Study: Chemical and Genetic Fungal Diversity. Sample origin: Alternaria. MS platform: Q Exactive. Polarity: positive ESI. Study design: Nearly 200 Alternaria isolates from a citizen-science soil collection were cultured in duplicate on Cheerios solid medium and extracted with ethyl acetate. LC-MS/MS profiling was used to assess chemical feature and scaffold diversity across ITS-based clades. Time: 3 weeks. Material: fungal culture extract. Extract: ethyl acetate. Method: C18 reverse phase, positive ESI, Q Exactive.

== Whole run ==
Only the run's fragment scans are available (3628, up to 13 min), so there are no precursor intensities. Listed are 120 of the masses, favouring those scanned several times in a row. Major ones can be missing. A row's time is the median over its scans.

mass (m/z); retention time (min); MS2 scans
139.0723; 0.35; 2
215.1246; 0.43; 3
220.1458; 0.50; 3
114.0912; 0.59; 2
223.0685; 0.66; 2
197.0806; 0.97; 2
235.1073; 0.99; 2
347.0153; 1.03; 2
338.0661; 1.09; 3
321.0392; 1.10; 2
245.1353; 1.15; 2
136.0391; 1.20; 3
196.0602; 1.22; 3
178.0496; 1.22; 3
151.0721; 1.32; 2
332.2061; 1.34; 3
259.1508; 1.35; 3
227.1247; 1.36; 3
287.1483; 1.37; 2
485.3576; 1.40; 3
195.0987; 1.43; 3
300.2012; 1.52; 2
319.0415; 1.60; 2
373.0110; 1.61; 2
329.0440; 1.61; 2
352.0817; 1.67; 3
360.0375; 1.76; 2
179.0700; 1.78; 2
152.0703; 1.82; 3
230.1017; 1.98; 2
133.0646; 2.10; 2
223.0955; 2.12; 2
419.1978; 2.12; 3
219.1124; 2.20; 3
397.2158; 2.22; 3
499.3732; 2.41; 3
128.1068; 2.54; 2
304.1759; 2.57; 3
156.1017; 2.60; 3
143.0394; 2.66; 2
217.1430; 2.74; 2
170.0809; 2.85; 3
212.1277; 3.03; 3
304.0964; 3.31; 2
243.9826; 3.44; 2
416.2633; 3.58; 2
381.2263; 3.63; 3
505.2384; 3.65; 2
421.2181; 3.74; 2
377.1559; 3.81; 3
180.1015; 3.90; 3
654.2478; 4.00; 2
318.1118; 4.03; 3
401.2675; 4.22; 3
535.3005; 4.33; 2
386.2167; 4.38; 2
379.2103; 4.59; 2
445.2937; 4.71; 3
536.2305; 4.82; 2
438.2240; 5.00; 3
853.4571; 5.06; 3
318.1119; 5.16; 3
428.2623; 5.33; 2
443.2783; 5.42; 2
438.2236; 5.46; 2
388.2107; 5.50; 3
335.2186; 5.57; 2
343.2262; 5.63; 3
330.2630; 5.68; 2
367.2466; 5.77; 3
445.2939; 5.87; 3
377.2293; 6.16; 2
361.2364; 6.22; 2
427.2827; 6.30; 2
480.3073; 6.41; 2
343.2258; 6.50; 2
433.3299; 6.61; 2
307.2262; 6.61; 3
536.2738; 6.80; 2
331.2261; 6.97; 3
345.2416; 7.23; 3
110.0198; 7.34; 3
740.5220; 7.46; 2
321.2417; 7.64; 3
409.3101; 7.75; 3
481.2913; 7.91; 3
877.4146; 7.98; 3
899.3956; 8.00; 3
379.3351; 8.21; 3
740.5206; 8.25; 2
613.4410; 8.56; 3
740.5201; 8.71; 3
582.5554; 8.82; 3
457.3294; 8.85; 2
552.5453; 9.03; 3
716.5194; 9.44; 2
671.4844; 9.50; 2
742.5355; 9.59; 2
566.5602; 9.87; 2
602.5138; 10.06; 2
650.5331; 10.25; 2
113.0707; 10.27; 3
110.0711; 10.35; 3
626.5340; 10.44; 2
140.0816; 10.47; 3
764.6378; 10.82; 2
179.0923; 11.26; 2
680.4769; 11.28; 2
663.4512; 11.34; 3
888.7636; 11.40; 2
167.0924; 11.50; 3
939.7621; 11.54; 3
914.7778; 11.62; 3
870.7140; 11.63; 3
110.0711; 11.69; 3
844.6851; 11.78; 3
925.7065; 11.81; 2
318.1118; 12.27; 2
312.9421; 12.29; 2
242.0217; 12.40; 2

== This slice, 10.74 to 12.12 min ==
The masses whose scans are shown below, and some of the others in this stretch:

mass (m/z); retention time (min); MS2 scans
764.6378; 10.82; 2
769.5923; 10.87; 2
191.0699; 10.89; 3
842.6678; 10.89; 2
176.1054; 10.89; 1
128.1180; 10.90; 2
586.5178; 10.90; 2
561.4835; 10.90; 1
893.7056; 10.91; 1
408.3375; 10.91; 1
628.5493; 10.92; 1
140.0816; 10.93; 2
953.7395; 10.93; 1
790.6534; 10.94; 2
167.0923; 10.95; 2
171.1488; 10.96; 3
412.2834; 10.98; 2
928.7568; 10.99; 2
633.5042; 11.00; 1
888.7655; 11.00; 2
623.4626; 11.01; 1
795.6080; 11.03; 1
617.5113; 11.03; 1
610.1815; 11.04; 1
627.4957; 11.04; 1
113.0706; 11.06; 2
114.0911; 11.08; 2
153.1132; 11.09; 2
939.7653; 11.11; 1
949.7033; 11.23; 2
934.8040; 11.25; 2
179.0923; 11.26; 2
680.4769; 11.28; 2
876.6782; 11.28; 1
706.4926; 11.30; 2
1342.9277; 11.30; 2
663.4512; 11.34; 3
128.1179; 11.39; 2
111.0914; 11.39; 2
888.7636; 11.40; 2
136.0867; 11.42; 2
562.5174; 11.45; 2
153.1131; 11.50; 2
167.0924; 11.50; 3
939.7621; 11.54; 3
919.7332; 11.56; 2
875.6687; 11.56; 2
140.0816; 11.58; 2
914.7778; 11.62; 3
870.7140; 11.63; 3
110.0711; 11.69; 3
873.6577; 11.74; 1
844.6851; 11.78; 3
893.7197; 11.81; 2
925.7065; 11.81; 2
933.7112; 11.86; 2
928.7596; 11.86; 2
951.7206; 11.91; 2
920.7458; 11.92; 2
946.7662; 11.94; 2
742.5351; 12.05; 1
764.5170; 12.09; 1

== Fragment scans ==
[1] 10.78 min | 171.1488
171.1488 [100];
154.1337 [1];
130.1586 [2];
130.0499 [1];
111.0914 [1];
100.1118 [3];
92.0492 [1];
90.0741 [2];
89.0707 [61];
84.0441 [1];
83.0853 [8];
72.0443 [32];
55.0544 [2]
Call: C9H19N2O+; most likely C9H18N2O as [M+H]+. No structure assigned.
Structure candidates for C9H18N2O [M+H]+, most likely first: 3-Cyclohexyl-1,1-dimethylurea, CN(C)C(=O)NC1CCCCC1 28%; not listed 72%
Peak formulas, by exact mass: 72.0443 C3H6NO+ (C6H13N lost); 83.0853 C6H11+ (C3H8N2O lost); 89.0707 C3H9N2O+ (C6H10 lost); 100.1118 C6H14N+ (C3H5NO lost); 171.1488 C9H19N2O+ (precursor)

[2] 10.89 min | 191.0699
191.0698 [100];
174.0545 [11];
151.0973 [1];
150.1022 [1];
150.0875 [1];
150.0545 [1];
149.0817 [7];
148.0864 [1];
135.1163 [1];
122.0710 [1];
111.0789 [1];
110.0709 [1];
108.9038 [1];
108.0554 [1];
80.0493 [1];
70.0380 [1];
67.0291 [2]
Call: Ion formula probably C11H11O3+. This ion alone may not settle the call.

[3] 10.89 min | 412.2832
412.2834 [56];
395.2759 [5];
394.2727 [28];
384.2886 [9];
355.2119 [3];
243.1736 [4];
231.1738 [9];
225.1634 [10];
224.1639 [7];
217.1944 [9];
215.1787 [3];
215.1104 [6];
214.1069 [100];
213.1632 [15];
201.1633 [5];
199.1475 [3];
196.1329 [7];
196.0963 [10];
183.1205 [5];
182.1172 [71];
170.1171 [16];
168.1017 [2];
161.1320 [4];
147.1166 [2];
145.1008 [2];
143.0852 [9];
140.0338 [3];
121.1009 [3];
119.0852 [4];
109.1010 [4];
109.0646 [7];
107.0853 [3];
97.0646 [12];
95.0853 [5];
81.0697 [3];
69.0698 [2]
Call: Ion formula C26H38NO3+; adduct and structure open. Class: Prenol lipids.
Peak formulas, by exact mass: 95.0853 C7H11+; 97.0646 C6H9O+; 109.0646 C7H9O+; 109.1010 C8H13+; 119.0852 C9H11+; 143.0852 C11H11+; 170.1171 C9H16NO2+; 182.1172 C10H16NO2+; 196.0963 C10H14NO3+; 196.1329 C11H18NO2+; 201.1633 C15H21+; 213.1632 C16H21+; 217.1944 C16H25+; 224.1639 C13H22NO2+; 225.1634 C17H21+; 231.1738 C16H23O+; 243.1736 C17H23O+; 384.2886 C25H38NO2+ (CO lost); 394.2727 C26H36NO2+ (H2O lost); 412.2834 C26H38NO3+ (precursor)

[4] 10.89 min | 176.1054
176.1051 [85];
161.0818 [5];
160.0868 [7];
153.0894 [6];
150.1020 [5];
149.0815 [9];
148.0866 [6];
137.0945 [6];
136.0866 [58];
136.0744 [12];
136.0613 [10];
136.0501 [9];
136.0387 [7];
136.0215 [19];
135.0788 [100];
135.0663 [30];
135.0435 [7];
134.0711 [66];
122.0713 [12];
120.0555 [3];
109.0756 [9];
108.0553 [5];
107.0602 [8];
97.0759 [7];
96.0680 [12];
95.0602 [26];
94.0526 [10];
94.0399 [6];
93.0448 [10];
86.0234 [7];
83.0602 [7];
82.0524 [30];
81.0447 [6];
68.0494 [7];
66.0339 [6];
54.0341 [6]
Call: Fragments with one fitting formula: 161.0818 C8H9N4+, 160.0868 C9H10N3+, 149.0815 C7H9N4+, 148.0866 C8H10N3+, 136.0866 C7H10N3+, 135.0663 C6H7N4+, 134.0711 C7H8N3+, 122.0713 C6H8N3+, 109.0756 C6H9N2+, 108.0553 C5H6N3+, 107.0602 C6H7N2+, 68.0494 C4H6N+, 66.0339 C4H4N+, 54.0341 C3H4N+. Formula: undetermined. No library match.

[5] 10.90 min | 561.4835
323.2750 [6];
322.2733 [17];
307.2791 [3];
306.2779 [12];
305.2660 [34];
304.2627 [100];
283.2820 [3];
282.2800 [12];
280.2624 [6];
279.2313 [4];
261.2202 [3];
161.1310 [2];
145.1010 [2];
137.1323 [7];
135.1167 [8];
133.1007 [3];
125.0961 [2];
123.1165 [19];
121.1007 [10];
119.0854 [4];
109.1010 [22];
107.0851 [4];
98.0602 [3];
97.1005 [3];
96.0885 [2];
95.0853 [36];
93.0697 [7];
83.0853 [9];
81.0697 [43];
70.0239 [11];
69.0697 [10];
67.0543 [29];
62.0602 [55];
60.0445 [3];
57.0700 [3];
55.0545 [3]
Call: Candidate ion formulas, none certain: C32H69N2OS2+, score 0.70. If right, neutral C32H68N2OS2, [M+H]+. If C32H69N2OS2+: fragments: 306.2779 C20H36NO+, 280.2624 C18H34NO+, 137.1323 C10H17+, 135.1167 C10H15+, 123.1165 C9H15+, 109.1010 C8H13+, 95.0853 C7H11+, 93.0697 C7H9+, 83.0853 C6H11+, 81.0697 C6H9+, 69.0697 C5H9+, 67.0543 C5H7+, 62.0602 C2H8NO+. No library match.

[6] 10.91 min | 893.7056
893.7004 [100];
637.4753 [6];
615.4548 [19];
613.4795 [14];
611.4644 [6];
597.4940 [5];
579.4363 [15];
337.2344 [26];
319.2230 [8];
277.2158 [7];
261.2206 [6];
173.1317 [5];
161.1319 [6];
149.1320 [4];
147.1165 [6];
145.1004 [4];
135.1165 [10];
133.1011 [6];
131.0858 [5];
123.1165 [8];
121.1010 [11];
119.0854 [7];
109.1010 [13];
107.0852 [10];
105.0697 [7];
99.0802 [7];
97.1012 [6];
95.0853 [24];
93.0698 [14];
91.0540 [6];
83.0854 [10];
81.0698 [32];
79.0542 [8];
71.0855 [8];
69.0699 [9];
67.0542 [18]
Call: Fragments with one fitting formula: 173.1317 C13H17+, 161.1319 C12H17+, 149.1320 C11H17+, 147.1165 C11H15+, 145.1004 C11H13+, 135.1165 C10H15+, 133.1011 C10H13+, 131.0858 C10H11+, 123.1165 C9H15+, 119.0854 C9H11+, 109.1010 C8H13+, 107.0852 C8H11+, 105.0697 C8H9+, 99.0802 C6H11O+, 97.1012 C7H13+, 95.0853 C7H11+, 93.0698 C7H9+, 91.0540 C7H7+, 83.0854 C6H11+, 81.0698 C6H9+, 79.0542 C6H7+, 71.0855 C5H11+, 69.0699 C5H9+, 67.0542 C5H7+. Possible markers: 91.0540 (benzyl or tropylium). Formula: undetermined. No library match.

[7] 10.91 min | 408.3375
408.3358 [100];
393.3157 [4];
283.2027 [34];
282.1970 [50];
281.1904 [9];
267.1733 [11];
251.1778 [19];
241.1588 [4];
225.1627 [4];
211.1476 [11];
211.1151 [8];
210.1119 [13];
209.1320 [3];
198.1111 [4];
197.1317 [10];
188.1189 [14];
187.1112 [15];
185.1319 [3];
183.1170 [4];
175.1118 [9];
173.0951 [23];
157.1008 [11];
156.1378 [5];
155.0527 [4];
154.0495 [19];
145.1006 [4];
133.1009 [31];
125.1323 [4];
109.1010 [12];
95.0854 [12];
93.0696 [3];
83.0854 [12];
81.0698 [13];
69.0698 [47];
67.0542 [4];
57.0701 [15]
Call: Fragments with one fitting formula: 157.1008 C12H13+, 156.1378 C9H18NO+, 154.0495 C7H8NO3+, 145.1006 C11H13+, 133.1009 C10H13+, 125.1323 C9H17+, 109.1010 C8H13+, 95.0854 C7H11+, 93.0696 C7H9+, 83.0854 C6H11+, 81.0698 C6H9+, 69.0698 C5H9+, 67.0542 C5H7+, 57.0701 C4H9+. Formula: undetermined. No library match.

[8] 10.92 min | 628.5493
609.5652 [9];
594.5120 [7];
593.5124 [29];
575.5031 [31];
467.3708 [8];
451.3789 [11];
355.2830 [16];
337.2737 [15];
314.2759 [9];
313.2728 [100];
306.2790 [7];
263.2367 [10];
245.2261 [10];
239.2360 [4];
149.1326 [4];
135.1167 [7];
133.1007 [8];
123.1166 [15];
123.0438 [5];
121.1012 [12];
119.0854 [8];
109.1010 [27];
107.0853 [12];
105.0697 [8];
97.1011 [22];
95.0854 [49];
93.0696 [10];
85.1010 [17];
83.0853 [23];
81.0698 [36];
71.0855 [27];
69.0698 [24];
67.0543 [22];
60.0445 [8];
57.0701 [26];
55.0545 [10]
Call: Ion formula probably C37H74NO6+.
Peak formulas, by exact mass: 55.0545 C4H7+; 57.0701 C4H9+; 67.0543 C5H7+; 69.0698 C5H9+; 71.0855 C5H11+; 81.0698 C6H9+; 83.0853 C6H11+; 85.1010 C6H13+; 93.0696 C7H9+; 95.0854 C7H11+; 97.1011 C7H13+; 105.0697 C8H9+; 107.0853 C8H11+; 109.1010 C8H13+; 119.0854 C9H11+; 123.0438 C7H7O2+; 123.1166 C9H15+; 133.1007 C10H13+; 135.1167 C10H15+; 149.1326 C11H17+; 239.2360 C16H31O+; 245.2261 C18H29+; 263.2367 C18H31O+; 306.2790 C20H36NO+; 313.2728 C19H37O3+; 337.2737 C21H37O3+; 355.2830 C21H39O4+; 575.5031 C37H67O4+ (2 H2O + NH3 lost); 593.5124 C37H69O5+ (H2O + NH3 lost)

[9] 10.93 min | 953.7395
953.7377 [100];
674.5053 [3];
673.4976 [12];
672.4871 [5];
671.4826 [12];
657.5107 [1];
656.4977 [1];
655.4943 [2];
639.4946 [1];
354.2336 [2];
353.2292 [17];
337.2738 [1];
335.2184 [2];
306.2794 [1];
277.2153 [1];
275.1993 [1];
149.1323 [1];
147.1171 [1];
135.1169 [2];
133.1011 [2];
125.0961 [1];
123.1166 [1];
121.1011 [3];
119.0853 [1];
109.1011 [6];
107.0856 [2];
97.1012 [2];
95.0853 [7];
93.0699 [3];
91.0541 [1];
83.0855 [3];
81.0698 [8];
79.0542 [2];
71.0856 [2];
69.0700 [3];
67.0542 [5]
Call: Ion formula probably C57H102NaO9+.
Peak formulas, by exact mass: 67.0542 C5H7+; 69.0700 C5H9+; 71.0856 C5H11+; 79.0542 C6H7+; 81.0698 C6H9+; 83.0855 C6H11+; 91.0541 C7H7+; 93.0699 C7H9+; 95.0853 C7H11+; 97.1012 C7H13+; 107.0856 C8H11+; 109.1011 C8H13+; 119.0853 C9H11+; 123.1166 C9H15+; 125.0961 C8H13O+; 133.1011 C10H13+; 135.1169 C10H15+; 147.1171 C11H15+; 149.1323 C11H17+; 275.1993 C18H27O2+; 277.2153 C18H29O2+; 335.2184 C18H32NaO4+; 337.2738 C21H37O3+; 353.2292 C18H34NaO5+; 639.4946 C39H68NaO5+; 671.4826 C39H68NaO7+; 953.7377 C57H102NaO9+ (precursor)

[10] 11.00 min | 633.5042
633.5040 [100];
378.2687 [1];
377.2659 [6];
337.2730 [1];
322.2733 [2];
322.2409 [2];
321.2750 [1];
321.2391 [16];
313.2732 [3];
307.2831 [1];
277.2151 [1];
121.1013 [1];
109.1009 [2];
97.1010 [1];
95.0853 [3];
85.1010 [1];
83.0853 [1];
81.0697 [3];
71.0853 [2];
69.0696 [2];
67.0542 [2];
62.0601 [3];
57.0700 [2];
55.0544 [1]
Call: Ion formula probably C37H70NaO6+.
Peak formulas, by exact mass: 57.0700 C4H9+; 67.0542 C5H7+; 69.0696 C5H9+; 71.0853 C5H11+; 81.0697 C6H9+; 83.0853 C6H11+; 85.1010 C6H13+; 95.0853 C7H11+; 97.1010 C7H13+; 109.1009 C8H13+; 313.2732 C19H37O3+; 321.2391 C18H34NaO3+; 321.2750 C19H38NaO2+; 377.2659 C21H38NaO4+; 633.5040 C37H70NaO6+ (precursor)

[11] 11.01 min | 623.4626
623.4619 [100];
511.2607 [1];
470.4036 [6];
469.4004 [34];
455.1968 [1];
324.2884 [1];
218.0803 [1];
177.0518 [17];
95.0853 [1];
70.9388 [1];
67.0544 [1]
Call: Ion formula probably C38H64NaO5+. This ion alone may not settle the call.
Peak formulas, by exact mass: 177.0518 C8H10NaO3+; 469.4004 C30H54NaO2+; 623.4619 C38H64NaO5+ (precursor)

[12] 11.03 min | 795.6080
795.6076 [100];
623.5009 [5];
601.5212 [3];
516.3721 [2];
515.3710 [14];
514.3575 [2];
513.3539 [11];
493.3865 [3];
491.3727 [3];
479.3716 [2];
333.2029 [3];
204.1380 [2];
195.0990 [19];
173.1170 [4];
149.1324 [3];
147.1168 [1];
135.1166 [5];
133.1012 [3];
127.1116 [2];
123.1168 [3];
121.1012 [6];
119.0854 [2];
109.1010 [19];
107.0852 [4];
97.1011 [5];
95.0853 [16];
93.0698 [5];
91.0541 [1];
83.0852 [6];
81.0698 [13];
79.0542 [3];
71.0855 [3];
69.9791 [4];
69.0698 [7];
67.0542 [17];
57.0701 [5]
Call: Ion formula probably C48H84NaO7+.
Peak formulas, by exact mass: 57.0701 C4H9+; 67.0542 C5H7+; 69.0698 C5H9+; 71.0855 C5H11+; 79.0542 C6H7+; 81.0698 C6H9+; 83.0852 C6H11+; 91.0541 C7H7+; 93.0698 C7H9+; 95.0853 C7H11+; 97.1011 C7H13+; 107.0852 C8H11+; 109.1010 C8H13+; 119.0854 C9H11+; 123.1168 C9H15+; 127.1116 C8H15O+; 133.1012 C10H13+; 135.1166 C10H15+; 147.1168 C11H15+; 149.1324 C11H17+; 173.1170 C9H17O3+; 195.0990 C9H16NaO3+; 333.2029 C18H30NaO4+; 479.3716 C29H51O5+; 491.3727 C30H51O5+; 513.3539 C30H50NaO5+; 795.6076 C48H84NaO7+ (precursor)

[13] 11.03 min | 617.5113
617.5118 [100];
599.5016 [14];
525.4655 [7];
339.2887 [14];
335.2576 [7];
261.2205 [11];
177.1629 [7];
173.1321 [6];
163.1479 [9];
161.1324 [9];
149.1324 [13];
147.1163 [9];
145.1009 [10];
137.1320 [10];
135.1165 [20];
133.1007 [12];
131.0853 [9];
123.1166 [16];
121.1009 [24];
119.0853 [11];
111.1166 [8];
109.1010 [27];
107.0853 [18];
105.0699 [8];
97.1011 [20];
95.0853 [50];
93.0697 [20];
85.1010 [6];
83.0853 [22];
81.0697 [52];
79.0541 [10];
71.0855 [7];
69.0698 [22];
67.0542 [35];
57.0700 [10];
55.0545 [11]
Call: Ion formula probably C39H69O5+.
Peak formulas, by exact mass: 55.0545 C4H7+; 57.0700 C4H9+; 67.0542 C5H7+; 69.0698 C5H9+; 71.0855 C5H11+; 79.0541 C6H7+; 81.0697 C6H9+; 83.0853 C6H11+; 85.1010 C6H13+; 93.0697 C7H9+; 95.0853 C7H11+; 97.1011 C7H13+; 105.0699 C8H9+; 107.0853 C8H11+; 109.1010 C8H13+; 111.1166 C8H15+; 119.0853 C9H11+; 123.1166 C9H15+; 131.0853 C10H11+; 133.1007 C10H13+; 135.1165 C10H15+; 137.1320 C10H17+; 145.1009 C11H13+; 147.1163 C11H15+; 149.1324 C11H17+; 161.1324 C12H17+; 163.1479 C12H19+; 173.1321 C13H17+; 177.1629 C13H21+; 261.2205 C18H29O+; 335.2576 C21H35O3+; 339.2887 C21H39O3+; 525.4655 C36H61O2+ (C3H8O3 lost); 599.5016 C39H67O4+ (H2O lost); 617.5118 C39H69O5+ (precursor)

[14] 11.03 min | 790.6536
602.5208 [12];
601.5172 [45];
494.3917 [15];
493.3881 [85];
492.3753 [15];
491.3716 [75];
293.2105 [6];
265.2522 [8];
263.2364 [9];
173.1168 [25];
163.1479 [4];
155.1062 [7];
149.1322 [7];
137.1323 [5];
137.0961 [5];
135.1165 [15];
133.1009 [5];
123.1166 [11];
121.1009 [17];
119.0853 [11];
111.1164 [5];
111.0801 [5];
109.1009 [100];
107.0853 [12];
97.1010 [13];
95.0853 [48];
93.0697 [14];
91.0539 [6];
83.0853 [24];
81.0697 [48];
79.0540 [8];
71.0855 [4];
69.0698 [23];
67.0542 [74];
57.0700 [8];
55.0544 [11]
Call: C48H88NO7+; most likely C48H84O7 as [M+NH4]+. No structure assigned. Class: Glycerolipids.
Peak formulas, by exact mass: 55.0544 C4H7+; 57.0700 C4H9+; 67.0542 C5H7+; 69.0698 C5H9+; 71.0855 C5H11+; 79.0540 C6H7+; 81.0697 C6H9+; 83.0853 C6H11+; 91.0539 C7H7+; 93.0697 C7H9+; 95.0853 C7H11+; 97.1010 C7H13+; 107.0853 C8H11+; 109.1009 C8H13+; 111.0801 C7H11O+; 111.1164 C8H15+; 119.0853 C9H11+; 123.1166 C9H15+; 133.1009 C10H13+; 135.1165 C10H15+; 137.0961 C9H13O+; 137.1323 C10H17+; 149.1322 C11H17+; 155.1062 C9H15O2+; 163.1479 C12H19+; 173.1168 C9H17O3+; 263.2364 C18H31O+; 265.2522 C18H33O+; 293.2105 C18H29O3+; 491.3716 C30H51O5+; 493.3881 C30H53O5+; 601.5172 C39H69O4+

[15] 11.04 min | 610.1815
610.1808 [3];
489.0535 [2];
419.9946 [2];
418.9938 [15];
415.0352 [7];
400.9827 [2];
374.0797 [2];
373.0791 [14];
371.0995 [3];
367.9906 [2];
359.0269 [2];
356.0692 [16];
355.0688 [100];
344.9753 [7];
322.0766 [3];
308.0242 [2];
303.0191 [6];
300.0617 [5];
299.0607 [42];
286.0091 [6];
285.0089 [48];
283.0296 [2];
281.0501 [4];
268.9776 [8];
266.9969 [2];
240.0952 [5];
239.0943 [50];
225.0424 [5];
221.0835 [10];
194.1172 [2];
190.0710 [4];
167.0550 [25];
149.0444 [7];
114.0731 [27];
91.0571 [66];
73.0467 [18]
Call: Likely siloxane background ion.

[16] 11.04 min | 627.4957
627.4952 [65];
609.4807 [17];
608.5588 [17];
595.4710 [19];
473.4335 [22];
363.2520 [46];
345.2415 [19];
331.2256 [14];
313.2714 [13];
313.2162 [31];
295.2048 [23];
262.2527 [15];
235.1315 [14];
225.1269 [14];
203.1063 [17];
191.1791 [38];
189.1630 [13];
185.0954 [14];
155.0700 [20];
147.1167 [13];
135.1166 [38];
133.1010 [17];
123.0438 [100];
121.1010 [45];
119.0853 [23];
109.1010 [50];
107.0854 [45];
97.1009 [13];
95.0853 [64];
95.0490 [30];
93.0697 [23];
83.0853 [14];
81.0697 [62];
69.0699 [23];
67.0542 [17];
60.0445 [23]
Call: Losses from the precursor: CH4O to 595.4710. Fragments with one fitting formula: 155.0700 C8H11O3+, 147.1167 C11H15+, 135.1166 C10H15+, 133.1010 C10H13+, 123.0438 C7H7O2+, 119.0853 C9H11+, 109.1010 C8H13+, 107.0854 C8H11+, 97.1009 C7H13+, 95.0853 C7H11+, 95.0490 C6H7O+, 93.0697 C7H9+, 83.0853 C6H11+, 81.0697 C6H9+, 69.0699 C5H9+, 67.0542 C5H7+, 60.0445 C2H6NO+. Formula: undetermined. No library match.

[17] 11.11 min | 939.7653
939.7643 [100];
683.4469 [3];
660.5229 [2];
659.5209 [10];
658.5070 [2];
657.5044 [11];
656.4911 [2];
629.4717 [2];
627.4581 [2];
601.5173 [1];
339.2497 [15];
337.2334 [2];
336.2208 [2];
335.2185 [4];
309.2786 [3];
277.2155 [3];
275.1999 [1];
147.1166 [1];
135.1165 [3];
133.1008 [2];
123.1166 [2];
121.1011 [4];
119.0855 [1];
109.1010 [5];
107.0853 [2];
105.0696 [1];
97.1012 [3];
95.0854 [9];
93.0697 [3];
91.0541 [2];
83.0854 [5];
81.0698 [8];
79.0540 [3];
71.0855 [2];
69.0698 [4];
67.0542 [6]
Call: Fragments with one fitting formula: 147.1166 C11H15+, 135.1165 C10H15+, 133.1008 C10H13+, 123.1166 C9H15+, 119.0855 C9H11+, 109.1010 C8H13+, 107.0853 C8H11+, 105.0696 C8H9+, 97.1012 C7H13+, 95.0854 C7H11+, 93.0697 C7H9+, 91.0541 C7H7+, 83.0854 C6H11+, 81.0698 C6H9+, 79.0540 C6H7+, 71.0855 C5H11+, 69.0698 C5H9+, 67.0542 C5H7+. Formula: undetermined. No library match.

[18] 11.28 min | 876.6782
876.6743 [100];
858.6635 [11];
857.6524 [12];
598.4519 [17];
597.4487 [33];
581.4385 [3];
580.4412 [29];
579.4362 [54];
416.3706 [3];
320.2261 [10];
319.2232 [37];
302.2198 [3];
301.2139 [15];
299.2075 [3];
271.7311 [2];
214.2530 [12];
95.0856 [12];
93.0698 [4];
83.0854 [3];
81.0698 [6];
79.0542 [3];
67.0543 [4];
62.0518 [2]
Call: Fragments with one fitting formula: 95.0856 C7H11+, 93.0698 C7H9+, 83.0854 C6H11+, 81.0698 C6H9+, 79.0542 C6H7+, 67.0543 C5H7+. Formula: undetermined. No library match.

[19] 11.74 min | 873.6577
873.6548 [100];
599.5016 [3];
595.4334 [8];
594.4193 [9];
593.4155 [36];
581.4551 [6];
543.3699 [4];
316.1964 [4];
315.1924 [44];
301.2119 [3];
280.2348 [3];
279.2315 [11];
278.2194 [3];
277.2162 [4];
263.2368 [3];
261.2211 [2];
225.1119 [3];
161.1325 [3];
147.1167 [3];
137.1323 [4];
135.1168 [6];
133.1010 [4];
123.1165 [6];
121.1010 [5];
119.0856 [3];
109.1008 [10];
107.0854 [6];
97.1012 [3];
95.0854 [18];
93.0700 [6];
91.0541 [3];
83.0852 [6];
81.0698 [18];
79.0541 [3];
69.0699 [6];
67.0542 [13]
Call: Fragments with one fitting formula: 161.1325 C12H17+, 147.1167 C11H15+, 137.1323 C10H17+, 135.1168 C10H15+, 133.1010 C10H13+, 123.1165 C9H15+, 119.0856 C9H11+, 109.1008 C8H13+, 107.0854 C8H11+, 97.1012 C7H13+, 95.0854 C7H11+, 93.0700 C7H9+, 91.0541 C7H7+, 83.0852 C6H11+, 81.0698 C6H9+, 79.0541 C6H7+, 69.0699 C5H9+, 67.0542 C5H7+. Formula: undetermined. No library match.

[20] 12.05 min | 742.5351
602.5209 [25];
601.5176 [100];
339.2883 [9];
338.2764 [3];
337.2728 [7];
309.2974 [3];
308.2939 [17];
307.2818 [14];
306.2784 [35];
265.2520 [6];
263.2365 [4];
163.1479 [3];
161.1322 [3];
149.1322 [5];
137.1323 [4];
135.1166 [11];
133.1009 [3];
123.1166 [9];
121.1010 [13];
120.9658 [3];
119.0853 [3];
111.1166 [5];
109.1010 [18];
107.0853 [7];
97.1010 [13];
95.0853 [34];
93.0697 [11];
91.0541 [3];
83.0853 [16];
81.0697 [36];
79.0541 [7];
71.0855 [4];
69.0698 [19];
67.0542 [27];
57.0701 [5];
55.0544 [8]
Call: PE 36:3, C41H76NO8P, [M+H]+; phosphatidylethanolamine by its class-specific fragments.
Peak formulas, by exact mass: 55.0544 C4H7+; 57.0701 C4H9+; 67.0542 C5H7+; 69.0698 C5H9+; 71.0855 C5H11+; 79.0541 C6H7+; 81.0697 C6H9+; 83.0853 C6H11+; 93.0697 C7H9+; 95.0853 C7H11+; 97.1010 C7H13+; 107.0853 C8H11+; 109.1010 C8H13+; 111.1166 C8H15+; 123.1166 C9H15+; 135.1166 C10H15+; 149.1322 C11H17+; 263.2365 C18H31O+; 265.2520 C18H33O+; 306.2784 C20H36NO+; 308.2939 C20H38NO+; 337.2728 C21H37O3+; 339.2883 C21H39O3+; 601.5176 C39H69O4+

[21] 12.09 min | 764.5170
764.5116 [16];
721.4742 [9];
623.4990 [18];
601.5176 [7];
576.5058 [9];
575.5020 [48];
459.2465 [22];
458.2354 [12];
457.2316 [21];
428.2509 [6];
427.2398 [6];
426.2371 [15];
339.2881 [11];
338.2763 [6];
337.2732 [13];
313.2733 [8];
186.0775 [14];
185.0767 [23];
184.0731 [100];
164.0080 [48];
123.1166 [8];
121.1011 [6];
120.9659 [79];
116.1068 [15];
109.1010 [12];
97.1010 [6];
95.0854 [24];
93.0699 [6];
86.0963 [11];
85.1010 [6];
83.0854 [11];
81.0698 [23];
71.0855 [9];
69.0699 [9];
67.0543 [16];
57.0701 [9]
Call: Elutes with scan 20, and together they fit one molecule, C41H76NO8P, as [M+H]+ there and [M+Na]+ here. So this ion is probably C41H76NNaO8P+.
Peak formulas, by exact mass: 57.0701 C4H9+; 67.0543 C5H7+; 69.0699 C5H9+; 71.0855 C5H11+; 81.0698 C6H9+; 83.0854 C6H11+; 85.1010 C6H13+; 86.0963 C5H12N+; 93.0699 C7H9+; 95.0854 C7H11+; 97.1010 C7H13+; 109.1010 C8H13+; 116.1068 C6H14NO+; 123.1166 C9H15+; 164.0080 C2H8NNaO4P+; 313.2733 C19H37O3+; 337.2732 C21H37O3+; 339.2881 C21H39O3+; 426.2371 C20H38NNaO5P+; 457.2316 C21H39NaO7P+; 459.2465 C21H41NaO7P+; 575.5020 C37H67O4+; 601.5176 C39H69O4+; 623.4990 C39H68NaO4+; 721.4742 C39H71NaO8P+ (C2H5N lost); 764.5116 C41H76NNaO8P+ (precursor)

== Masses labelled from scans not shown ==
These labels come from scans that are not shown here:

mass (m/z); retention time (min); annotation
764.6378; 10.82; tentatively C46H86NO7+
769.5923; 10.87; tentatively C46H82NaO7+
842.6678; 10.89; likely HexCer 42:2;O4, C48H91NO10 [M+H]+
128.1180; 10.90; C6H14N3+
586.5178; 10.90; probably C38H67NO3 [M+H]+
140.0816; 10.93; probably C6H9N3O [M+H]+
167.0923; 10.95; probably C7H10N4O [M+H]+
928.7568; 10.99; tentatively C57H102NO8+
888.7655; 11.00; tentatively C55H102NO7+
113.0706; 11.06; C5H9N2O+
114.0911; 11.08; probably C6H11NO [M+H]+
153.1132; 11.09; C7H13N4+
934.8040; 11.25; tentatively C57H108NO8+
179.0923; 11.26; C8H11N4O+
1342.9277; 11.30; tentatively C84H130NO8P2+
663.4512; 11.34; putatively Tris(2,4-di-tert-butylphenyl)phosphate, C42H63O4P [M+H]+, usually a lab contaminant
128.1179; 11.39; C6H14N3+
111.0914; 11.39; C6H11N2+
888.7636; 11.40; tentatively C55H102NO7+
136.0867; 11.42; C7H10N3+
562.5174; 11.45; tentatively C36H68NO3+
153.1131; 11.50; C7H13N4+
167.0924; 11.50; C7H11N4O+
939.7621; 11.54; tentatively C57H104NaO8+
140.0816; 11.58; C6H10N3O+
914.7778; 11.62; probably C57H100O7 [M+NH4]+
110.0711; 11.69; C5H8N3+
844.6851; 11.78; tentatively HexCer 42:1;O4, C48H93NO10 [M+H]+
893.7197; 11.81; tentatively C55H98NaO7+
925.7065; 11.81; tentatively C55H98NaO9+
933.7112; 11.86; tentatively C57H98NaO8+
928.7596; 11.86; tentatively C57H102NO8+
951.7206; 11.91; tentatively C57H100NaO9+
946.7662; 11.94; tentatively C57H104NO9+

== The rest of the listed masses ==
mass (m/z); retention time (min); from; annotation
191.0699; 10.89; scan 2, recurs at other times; tentatively C11H11O3+ (perhaps background, or a peak's tail)
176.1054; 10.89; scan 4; no label
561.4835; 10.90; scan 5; no label
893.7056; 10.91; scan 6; no label
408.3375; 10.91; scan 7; no label
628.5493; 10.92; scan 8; tentatively C37H74NO6+
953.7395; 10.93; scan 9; tentatively C57H102NaO9+
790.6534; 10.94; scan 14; probably C48H84O7 [M+NH4]+
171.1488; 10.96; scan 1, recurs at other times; probably C9H18N2O [M+H]+ (perhaps background, or a peak's tail)
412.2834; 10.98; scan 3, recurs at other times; C26H38NO3+ (perhaps background, or a peak's tail)
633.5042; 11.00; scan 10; tentatively C37H70NaO6+
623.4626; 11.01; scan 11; tentatively C38H64NaO5+
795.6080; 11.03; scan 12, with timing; probably [M+Na]+ of the molecule that gives 790.6534 (C48H84O7)
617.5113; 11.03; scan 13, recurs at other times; tentatively C39H69O5+ (perhaps background, or a peak's tail)
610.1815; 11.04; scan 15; probably a siloxane background ion
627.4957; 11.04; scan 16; no label
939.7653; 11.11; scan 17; no label
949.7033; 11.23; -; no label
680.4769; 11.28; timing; probably [M+NH4]+ of the molecule that gives 663.4512 (putatively Tris(2,4-di-tert-butylphenyl)phosphate), usually a lab contaminant
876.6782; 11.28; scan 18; no label
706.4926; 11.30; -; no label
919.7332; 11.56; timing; probably [M+Na]+ of the molecule that gives 914.7778 (C57H100O7)
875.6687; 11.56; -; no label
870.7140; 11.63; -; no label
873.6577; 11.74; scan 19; no label
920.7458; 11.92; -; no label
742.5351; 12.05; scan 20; PE 36:3, C41H76NO8P [M+H]+
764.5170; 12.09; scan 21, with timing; probably [M+Na]+ of the molecule that gives 742.5351 (PE 36:3)

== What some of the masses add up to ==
- At 10.94 min, 2 masses probably come from one molecule, C48H84O7: 790.6534 [M+NH4]+ and 795.6080 [M+Na]+.
- At 11.34 min, 2 masses probably come from one molecule, putatively Tris(2,4-di-tert-butylphenyl)phosphate (C42H63O4P), usually a lab contaminant: 663.4512 [M+H]+ and 680.4769 [M+NH4]+.
- At 11.62 min, 2 masses probably come from one molecule, C57H100O7: 914.7778 [M+NH4]+ and 919.7332 [M+Na]+.
- At 12.05 min, 2 masses probably come from one molecule, PE 36:3 (C41H76NO8P): 742.5351 [M+H]+ and 764.5170 [M+Na]+.